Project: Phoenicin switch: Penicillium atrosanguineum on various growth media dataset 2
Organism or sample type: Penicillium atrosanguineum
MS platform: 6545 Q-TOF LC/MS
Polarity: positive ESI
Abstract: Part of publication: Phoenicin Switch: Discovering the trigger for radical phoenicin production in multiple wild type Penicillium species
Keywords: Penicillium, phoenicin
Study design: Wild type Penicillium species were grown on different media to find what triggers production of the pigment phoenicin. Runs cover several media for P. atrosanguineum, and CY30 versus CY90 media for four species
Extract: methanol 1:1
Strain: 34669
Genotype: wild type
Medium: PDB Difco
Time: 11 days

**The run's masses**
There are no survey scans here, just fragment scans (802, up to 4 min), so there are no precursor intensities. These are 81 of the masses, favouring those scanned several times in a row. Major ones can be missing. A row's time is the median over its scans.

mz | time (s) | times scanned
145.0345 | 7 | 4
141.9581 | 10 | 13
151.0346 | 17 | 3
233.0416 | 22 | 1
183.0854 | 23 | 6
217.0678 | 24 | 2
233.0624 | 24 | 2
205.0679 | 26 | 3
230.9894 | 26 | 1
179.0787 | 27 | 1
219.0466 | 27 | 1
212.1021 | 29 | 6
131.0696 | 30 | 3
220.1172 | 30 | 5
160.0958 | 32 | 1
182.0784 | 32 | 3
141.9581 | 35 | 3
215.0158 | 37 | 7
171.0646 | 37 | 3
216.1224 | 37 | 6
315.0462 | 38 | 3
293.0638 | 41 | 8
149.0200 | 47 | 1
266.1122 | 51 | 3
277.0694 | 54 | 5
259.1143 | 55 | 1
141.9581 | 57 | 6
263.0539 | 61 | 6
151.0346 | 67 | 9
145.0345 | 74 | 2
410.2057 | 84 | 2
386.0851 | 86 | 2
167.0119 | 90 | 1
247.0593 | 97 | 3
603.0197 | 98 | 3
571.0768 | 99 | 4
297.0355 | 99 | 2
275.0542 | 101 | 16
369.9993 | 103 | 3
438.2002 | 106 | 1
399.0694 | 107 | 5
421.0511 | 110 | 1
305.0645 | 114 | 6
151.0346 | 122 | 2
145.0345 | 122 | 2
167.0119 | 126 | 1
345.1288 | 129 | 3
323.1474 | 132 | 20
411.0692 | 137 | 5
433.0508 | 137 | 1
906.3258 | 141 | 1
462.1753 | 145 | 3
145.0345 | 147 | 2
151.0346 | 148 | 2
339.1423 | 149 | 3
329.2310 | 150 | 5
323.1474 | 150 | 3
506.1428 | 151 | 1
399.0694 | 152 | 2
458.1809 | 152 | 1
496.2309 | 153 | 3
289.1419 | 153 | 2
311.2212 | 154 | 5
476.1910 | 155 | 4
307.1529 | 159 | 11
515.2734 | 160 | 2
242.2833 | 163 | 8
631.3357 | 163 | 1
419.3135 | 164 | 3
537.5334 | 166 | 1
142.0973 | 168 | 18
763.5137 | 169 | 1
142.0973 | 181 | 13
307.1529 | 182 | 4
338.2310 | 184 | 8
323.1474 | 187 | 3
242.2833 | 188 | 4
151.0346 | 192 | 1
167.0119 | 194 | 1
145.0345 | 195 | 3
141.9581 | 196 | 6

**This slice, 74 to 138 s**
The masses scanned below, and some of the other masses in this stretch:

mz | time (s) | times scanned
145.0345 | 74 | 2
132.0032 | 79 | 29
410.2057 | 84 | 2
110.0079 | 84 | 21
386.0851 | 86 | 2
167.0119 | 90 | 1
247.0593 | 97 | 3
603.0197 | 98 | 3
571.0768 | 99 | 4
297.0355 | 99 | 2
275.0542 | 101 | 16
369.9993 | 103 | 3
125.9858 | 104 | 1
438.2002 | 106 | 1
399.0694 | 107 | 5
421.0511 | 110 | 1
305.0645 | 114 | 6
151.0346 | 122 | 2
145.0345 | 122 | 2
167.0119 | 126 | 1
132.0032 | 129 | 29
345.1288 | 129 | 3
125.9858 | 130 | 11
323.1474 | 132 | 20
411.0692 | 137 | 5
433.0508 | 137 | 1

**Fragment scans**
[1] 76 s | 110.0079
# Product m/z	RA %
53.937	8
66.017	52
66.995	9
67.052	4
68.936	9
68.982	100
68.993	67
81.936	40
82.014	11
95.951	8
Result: Best ion formula, uncertain: CH4NO5+. Much of the strong signal is not assigned to this ion.

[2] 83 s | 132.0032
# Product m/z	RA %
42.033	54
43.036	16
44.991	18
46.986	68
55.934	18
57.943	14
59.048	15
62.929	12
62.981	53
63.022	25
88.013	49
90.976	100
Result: Reads as inorganic or metal-containing ion. Confidence 0.80.

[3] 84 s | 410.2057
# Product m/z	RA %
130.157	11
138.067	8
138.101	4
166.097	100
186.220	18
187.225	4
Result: Low-mass fragments fit 130.157 C8H20N+. Ranked ion formulas (unconfirmed): C23H28N3O4+, score 0.38. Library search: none.

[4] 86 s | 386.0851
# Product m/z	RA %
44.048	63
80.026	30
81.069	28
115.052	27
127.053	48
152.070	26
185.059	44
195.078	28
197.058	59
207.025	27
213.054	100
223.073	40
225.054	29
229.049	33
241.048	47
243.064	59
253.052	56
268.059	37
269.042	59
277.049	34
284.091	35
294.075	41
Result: Likely formula C19H15NO8 ([M+H]+, ion C19H16NO8+). Confidence 0.86.
Structure candidates for C19H15NO8 [M+H]+, most likely first: O=C(O)CN(CC(=O)O)Cc1cc2c(c(O)c1O)C(=O)c1ccccc1C2=O: 33%; other: 67%
Peaks: 44.048 C2H6N+; 81.069 C6H9+; 115.052 C9H7+; 127.053 C10H7+; 152.070 C8H10NO2+; 185.059 C12H9O2+; 195.078 C14H11O+; 197.058 C13H9O2+; 213.054 C13H9O3+; 223.073 C15H11O2+; 225.054 C14H9O3+; 229.049 C13H9O4+; 241.048 C14H9O4+; 243.064 C14H11O4+; 268.059 C15H10NO4+; 269.042 C15H9O5+; 277.049 C17H9O4+; 284.091 C16H14NO4+; 294.075 C17H12NO4+ loss of C2H4O4

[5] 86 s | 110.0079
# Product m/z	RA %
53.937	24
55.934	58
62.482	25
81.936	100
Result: Reads as inorganic or metal-containing ion. Confidence 0.80.

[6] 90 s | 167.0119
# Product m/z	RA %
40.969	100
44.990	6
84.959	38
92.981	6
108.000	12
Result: Reads as inorganic or metal-containing ion. Confidence 0.80.

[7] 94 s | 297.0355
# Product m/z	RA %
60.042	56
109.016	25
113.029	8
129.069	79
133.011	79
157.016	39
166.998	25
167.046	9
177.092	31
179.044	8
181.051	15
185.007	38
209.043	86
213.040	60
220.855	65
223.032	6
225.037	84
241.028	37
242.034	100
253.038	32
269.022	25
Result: Best ion formula, uncertain: C14H10NaO6+. This ion alone may not settle the call.

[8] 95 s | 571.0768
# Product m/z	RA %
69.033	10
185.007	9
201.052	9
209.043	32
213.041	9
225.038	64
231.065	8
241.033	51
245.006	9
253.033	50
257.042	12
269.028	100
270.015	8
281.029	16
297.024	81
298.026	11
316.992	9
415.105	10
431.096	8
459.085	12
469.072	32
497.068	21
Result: Ranked ion formulas (unconfirmed): C26H19O15+, score 0.11. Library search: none.

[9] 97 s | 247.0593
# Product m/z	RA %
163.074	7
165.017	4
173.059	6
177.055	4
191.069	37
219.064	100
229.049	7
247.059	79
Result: Likely formula C13H10O5 ([M+H]+, ion C13H11O5+). Confidence 0.96.
Structure candidates for C13H10O5 [M+H]+, most likely first: 6,7-dihydroxy-3,8-dimethylpyrano[4,3-b][1]benzofuran-1-one, Cc1cc2oc3c(O)c(O)c(C)cc3c2c(=O)o1: 15%; 7,8-dihydroxy-3,9-dimethylpyrano[4,3-b][1]benzofuran-1-one, Cc1cc2oc3cc(O)c(O)c(C)c3c2c(=O)o1: 6%; 8,9-dihydroxy-3,7-dimethylpyrano[4,3-b][1]benzofuran-1-one, Cc1cc2oc3cc(C)c(O)c(O)c3c2c(=O)o1: 5%; Citromycin, Cc1cc(=O)c2c(o1)-c1cc(O)c(O)cc1OC2: 4%; CC=Cc1cc2cc(C=O)c(O)c(O)c2c(=O)o1 (in silico): 4%; other: 66%
Peaks: 163.074 C10H11O2+ loss of C3O3; 165.017 C8H5O4+ loss of C5H6O; 173.059 C11H9O2+ loss of C2H2O3; 191.069 C11H11O3+ loss of C2O2; 219.064 C12H11O4+ loss of CO; 229.049 C13H9O4+ loss of H2O; 247.059 precursor

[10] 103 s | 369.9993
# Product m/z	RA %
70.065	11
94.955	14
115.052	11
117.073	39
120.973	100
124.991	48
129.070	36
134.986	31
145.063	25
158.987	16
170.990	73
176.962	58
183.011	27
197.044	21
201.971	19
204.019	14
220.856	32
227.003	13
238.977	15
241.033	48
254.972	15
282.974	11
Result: Low-mass fragments fit 70.065 C4H8N+. Ranked ion formulas (unconfirmed): C15H9NNaO7S+, score 0.10. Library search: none.

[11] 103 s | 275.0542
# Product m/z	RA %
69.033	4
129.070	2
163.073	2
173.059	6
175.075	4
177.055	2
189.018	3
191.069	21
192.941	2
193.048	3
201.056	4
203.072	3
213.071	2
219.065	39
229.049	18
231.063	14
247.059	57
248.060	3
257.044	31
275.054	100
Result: Likely formula C14H10O6 ([M+H]+, ion C14H11O6+). Confidence 0.71.
Structure candidates for C14H10O6 [M+H]+, most likely first: 3,4,8,9-tetrahydroxy-1-methylbenzo[c]chromen-6-one, Cc1cc(O)c(O)c2oc(=O)c3cc(O)c(O)cc3c12: 6%; 3,4,9,10-tetrahydroxy-8-methylbenzo[c]chromen-6-one, Cc1cc2c(=O)oc3c(O)c(O)ccc3c2c(O)c1O: 4%; 1,2,3-trihydroxy-6-methoxyxanthen-9-one, COc1ccc2c(=O)c3c(O)c(O)c(O)cc3oc2c1: 4%; other: 86%
Peaks: 69.033 C4H5O+; 173.059 C11H9O2+; 175.075 C11H11O2+ loss of C3O4; 191.069 C11H11O3+ loss of C3O3; 193.048 C10H9O4+ loss of C4H2O2; 201.056 C12H9O3+ loss of C2H2O3; 203.072 C12H11O3+ loss of C2O3; 219.065 C12H11O4+ loss of C2O2; 229.049 C13H9O4+ loss of CH2O2; 231.063 C13H11O4+ loss of CO2; 247.059 C13H11O5+ loss of CO; 257.044 C14H9O5+ loss of H2O; 275.054 precursor

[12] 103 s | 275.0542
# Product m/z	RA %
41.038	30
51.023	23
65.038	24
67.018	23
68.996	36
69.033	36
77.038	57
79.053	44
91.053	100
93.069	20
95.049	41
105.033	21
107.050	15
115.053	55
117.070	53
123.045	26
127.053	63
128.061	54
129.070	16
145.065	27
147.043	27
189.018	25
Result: Likely formula C14H10O6 ([M+H]+, ion C14H11O6+). Confidence 0.86.
Peaks: 41.038 C3H5+; 51.023 C4H3+; 65.038 C5H5+; 67.018 C4H3O+; 68.996 C3HO2+; 69.033 C4H5O+; 77.038 C6H5+; 79.053 C6H7+; 91.053 C7H7+; 95.049 C6H7O+; 105.033 C7H5O+; 107.050 C7H7O+; 115.053 C9H7+; 123.045 C7H7O2+; 127.053 C10H7+; 129.070 C10H9+; 145.065 C10H9O+; 147.043 C9H7O2+

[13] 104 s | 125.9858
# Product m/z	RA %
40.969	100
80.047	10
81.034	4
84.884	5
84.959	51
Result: Reads as inorganic or metal-containing ion. Confidence 0.80.

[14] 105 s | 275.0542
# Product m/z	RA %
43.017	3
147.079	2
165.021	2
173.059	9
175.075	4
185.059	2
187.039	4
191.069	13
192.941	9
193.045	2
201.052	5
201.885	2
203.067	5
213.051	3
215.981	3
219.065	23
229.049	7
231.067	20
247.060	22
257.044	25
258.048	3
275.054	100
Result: Best ion formula, uncertain: C14H11O6+. Confidence 0.80.
Structure candidates for C14H10O6 [M+H]+, most likely first: 3,4,8,9-tetrahydroxy-1-methylbenzo[c]chromen-6-one, Cc1cc(O)c(O)c2oc(=O)c3cc(O)c(O)cc3c12: 6%; 3,4,9,10-tetrahydroxy-8-methylbenzo[c]chromen-6-one, Cc1cc2c(=O)oc3c(O)c(O)ccc3c2c(O)c1O: 4%; 1,2,3-trihydroxy-6-methoxyxanthen-9-one, COc1ccc2c(=O)c3c(O)c(O)c(O)cc3oc2c1: 4%; other: 86%
Peaks: 43.017 C2H3O+; 173.059 C11H9O2+; 175.075 C11H11O2+ loss of C3O4; 185.059 C12H9O2+ loss of C2H2O4; 187.039 C11H7O3+ loss of C3H4O3; 191.069 C11H11O3+ loss of C3O3; 201.052 C12H9O3+ loss of C2H2O3; 203.067 C12H11O3+ loss of C2O3; 219.065 C12H11O4+ loss of C2O2; 229.049 C13H9O4+ loss of CH2O2; 231.067 C13H11O4+ loss of CO2; 247.060 C13H11O5+ loss of CO; 257.044 C14H9O5+ loss of H2O; 275.054 precursor

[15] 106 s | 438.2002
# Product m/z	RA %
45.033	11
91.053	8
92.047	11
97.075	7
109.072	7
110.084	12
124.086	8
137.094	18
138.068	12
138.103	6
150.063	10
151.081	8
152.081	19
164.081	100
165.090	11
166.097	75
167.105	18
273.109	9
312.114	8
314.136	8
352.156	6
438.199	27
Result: Low-mass fragments fit 45.033 C2H5O+. No formula scored well. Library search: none.

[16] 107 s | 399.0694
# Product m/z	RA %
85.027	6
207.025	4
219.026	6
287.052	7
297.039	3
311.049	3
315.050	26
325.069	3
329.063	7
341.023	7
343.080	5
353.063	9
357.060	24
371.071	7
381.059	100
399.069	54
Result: Likely formula C20H14O9 ([M+H]+, ion C20H15O9+). Confidence 0.96.
Peaks: 85.027 C4H5O2+; 219.026 C11H7O5+; 287.052 C15H11O6+; 315.050 C16H11O7+ loss of C4H4O2; 329.063 C17H13O7+ loss of C3H2O2; 343.080 C18H15O7+ loss of C2O2; 353.063 C19H13O7+ loss of CH2O2; 357.060 C18H13O8+ loss of C2H2O; 371.071 C19H15O8+ loss of CO; 381.059 C20H13O8+ loss of H2O; 399.069 precursor

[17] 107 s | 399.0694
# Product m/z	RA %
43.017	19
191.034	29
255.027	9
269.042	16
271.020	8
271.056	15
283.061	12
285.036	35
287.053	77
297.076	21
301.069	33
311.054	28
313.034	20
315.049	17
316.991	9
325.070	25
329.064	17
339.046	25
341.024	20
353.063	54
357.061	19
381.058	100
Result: Likely formula C20H14O9 ([M+H]+, ion C20H15O9+). Confidence 0.97.
Peaks: 43.017 C2H3O+; 191.034 C10H7O4+; 269.042 C15H9O5+; 271.056 C15H11O5+; 283.061 C16H11O5+; 285.036 C15H9O6+; 287.053 C15H11O6+; 297.076 C17H13O5+; 301.069 C16H13O6+ loss of C4H2O3; 311.054 C17H11O6+ loss of C3H4O3; 313.034 C16H9O7+ loss of C4H6O2; 315.049 C16H11O7+ loss of C4H4O2; 325.070 C18H13O6+ loss of C2H2O3; 329.064 C17H13O7+ loss of C3H2O2; 339.046 C18H11O7+ loss of C2H4O2; 341.024 C17H9O8+ loss of C3H6O; 353.063 C19H13O7+ loss of CH2O2; 357.061 C18H13O8+ loss of C2H2O; 381.058 C20H13O8+ loss of H2O

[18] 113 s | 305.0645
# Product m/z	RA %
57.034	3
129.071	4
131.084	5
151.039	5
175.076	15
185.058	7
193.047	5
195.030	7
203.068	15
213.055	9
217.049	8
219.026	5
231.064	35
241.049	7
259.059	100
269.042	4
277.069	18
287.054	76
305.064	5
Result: Likely formula C15H12O7 ([M+H]+, ion C15H13O7+). Confidence 0.74.
Structure candidates for C15H12O7 [M+H]+, most likely first: Taxifolin, O=C1c2c(O)cc(O)cc2OC(c2ccc(O)c(O)c2)C1O: 12%; other: 88%
Peaks: 151.039 C8H7O3+; 175.076 C11H11O2+; 185.058 C12H9O2+; 193.047 C10H9O4+; 195.030 C9H7O5+; 203.068 C12H11O3+; 213.055 C13H9O3+ loss of C2H4O4; 217.049 C12H9O4+ loss of C3H4O3; 219.026 C11H7O5+ loss of C4H6O2; 231.064 C13H11O4+ loss of C2H2O3; 241.049 C14H9O4+ loss of CH2O2 + H2O; 259.059 C14H11O5+ loss of CH2O2; 269.042 C15H9O5+ loss of 2 H2O; 277.069 C14H13O6+ loss of CO; 287.054 C15H11O6+ loss of H2O; 305.064 precursor

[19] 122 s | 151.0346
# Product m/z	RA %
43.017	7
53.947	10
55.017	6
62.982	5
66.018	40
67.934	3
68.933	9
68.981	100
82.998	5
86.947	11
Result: Reads as inorganic or metal-containing ion. Confidence 0.80.

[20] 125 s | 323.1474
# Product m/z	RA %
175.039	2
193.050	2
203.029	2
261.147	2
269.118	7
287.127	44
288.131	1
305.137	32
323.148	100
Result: Best ion formula, uncertain: C17H23O6+. Confidence 0.74.
Peaks: 193.050 C10H9O4+; 261.147 C16H21O3+ loss of CH2O3; 269.118 C17H17O3+ loss of 3 H2O; 287.127 C17H19O4+ loss of 2 H2O; 305.137 C17H21O5+ loss of H2O; 323.148 precursor

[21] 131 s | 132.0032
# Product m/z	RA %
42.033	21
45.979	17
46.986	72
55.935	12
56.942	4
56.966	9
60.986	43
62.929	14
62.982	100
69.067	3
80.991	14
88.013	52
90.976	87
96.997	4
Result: Reads as inorganic or metal-containing ion. Confidence 0.80.

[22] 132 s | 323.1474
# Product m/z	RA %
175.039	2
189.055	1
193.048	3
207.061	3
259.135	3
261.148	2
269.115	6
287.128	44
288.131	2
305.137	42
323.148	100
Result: Likely formula C17H22O6 ([M+H]+, ion C17H23O6+). Confidence 0.87.
Peaks: 175.039 C10H7O3+; 193.048 C10H9O4+; 259.135 C16H19O3+ loss of CH2O2 + H2O; 261.148 C16H21O3+ loss of CH2O3; 269.115 C17H17O3+ loss of 3 H2O; 287.128 C17H19O4+ loss of 2 H2O; 305.137 C17H21O5+ loss of H2O; 323.148 precursor

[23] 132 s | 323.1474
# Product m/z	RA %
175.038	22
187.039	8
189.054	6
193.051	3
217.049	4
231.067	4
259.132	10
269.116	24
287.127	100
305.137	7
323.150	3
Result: Best ion formula, uncertain: C17H23O6+. A better scan would help confirm this. Confidence 0.68.
Peaks: 175.038 C10H7O3+; 189.054 C11H9O3+; 259.132 C16H19O3+ loss of CH2O2 + H2O; 269.116 C17H17O3+ loss of 3 H2O; 287.127 C17H19O4+ loss of 2 H2O; 305.137 C17H21O5+ loss of H2O; 323.150 precursor

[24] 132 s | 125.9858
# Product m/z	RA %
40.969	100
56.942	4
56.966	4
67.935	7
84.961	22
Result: Reads as inorganic or metal-containing ion. Confidence 0.80.

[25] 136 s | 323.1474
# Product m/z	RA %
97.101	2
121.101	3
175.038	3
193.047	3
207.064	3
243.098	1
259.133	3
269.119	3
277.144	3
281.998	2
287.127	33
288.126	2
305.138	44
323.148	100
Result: Likely formula C17H22O6 ([M+H]+, ion C17H23O6+). Confidence 0.86.
Peaks: 97.101 C7H13+; 121.101 C9H13+; 175.038 C10H7O3+; 193.047 C10H9O4+; 207.064 C11H11O4+; 259.133 C16H19O3+ loss of CH2O2 + H2O; 269.119 C17H17O3+ loss of 3 H2O; 277.144 C16H21O4+ loss of CH2O2; 287.127 C17H19O4+ loss of 2 H2O; 305.138 C17H21O5+ loss of H2O; 323.148 precursor

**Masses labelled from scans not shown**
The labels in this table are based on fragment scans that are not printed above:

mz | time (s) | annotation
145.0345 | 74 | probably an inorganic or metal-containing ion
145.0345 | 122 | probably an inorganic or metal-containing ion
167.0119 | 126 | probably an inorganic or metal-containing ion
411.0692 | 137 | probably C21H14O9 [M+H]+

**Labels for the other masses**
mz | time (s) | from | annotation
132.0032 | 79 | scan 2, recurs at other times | probably an inorganic or metal-containing ion (perhaps background, or a peak's tail)
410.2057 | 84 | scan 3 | unknown
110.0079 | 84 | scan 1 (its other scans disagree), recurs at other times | tentatively CH4NO5+ (the spectrum may be mixed) (perhaps background, or a peak's tail)
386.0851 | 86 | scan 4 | probably C19H15NO8 [M+H]+
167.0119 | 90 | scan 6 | probably an inorganic or metal-containing ion
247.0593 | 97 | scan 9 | probably C13H10O5 [M+H]+
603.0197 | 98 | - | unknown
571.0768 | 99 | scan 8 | unknown
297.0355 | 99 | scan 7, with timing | probably [M+Na]+ of the molecule that gives 275.0542 (C14H10O6)
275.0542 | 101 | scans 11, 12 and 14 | probably C14H10O6 [M+H]+
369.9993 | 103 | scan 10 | unknown
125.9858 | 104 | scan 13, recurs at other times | probably an inorganic or metal-containing ion (perhaps background, or a peak's tail)
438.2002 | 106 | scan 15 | unknown
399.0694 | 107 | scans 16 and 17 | probably C20H14O9 [M+H]+
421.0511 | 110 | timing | probably [M+Na]+ of the molecule that gives 399.0694 (C20H14O9)
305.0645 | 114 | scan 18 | probably C15H12O7 [M+H]+
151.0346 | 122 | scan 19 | probably an inorganic or metal-containing ion
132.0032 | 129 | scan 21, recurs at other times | probably an inorganic or metal-containing ion (perhaps background, or a peak's tail)
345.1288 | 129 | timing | probably [M+Na]+ of the molecule that gives 323.1474 (C17H22O6)
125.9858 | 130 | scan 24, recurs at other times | probably an inorganic or metal-containing ion (perhaps background, or a peak's tail)
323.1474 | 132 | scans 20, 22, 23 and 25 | probably C17H22O6 [M+H]+
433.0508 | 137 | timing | probably [M+Na]+ of the molecule that gives 411.0692 (C21H14O9)

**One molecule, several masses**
- At 101 s, 2 masses probably come from one molecule, C14H10O6: 275.0542 [M+H]+ and 297.0355 [M+Na]+.
- At 107 s, 2 masses probably come from one molecule, C20H14O9: 399.0694 [M+H]+ and 421.0511 [M+Na]+.
- At 132 s, 2 masses probably come from one molecule, C17H22O6: 323.1474 [M+H]+ and 345.1288 [M+Na]+.
- At 137 s, 2 masses probably come from one molecule, C21H14O9: 411.0692 [M+H]+ and 433.0508 [M+Na]+.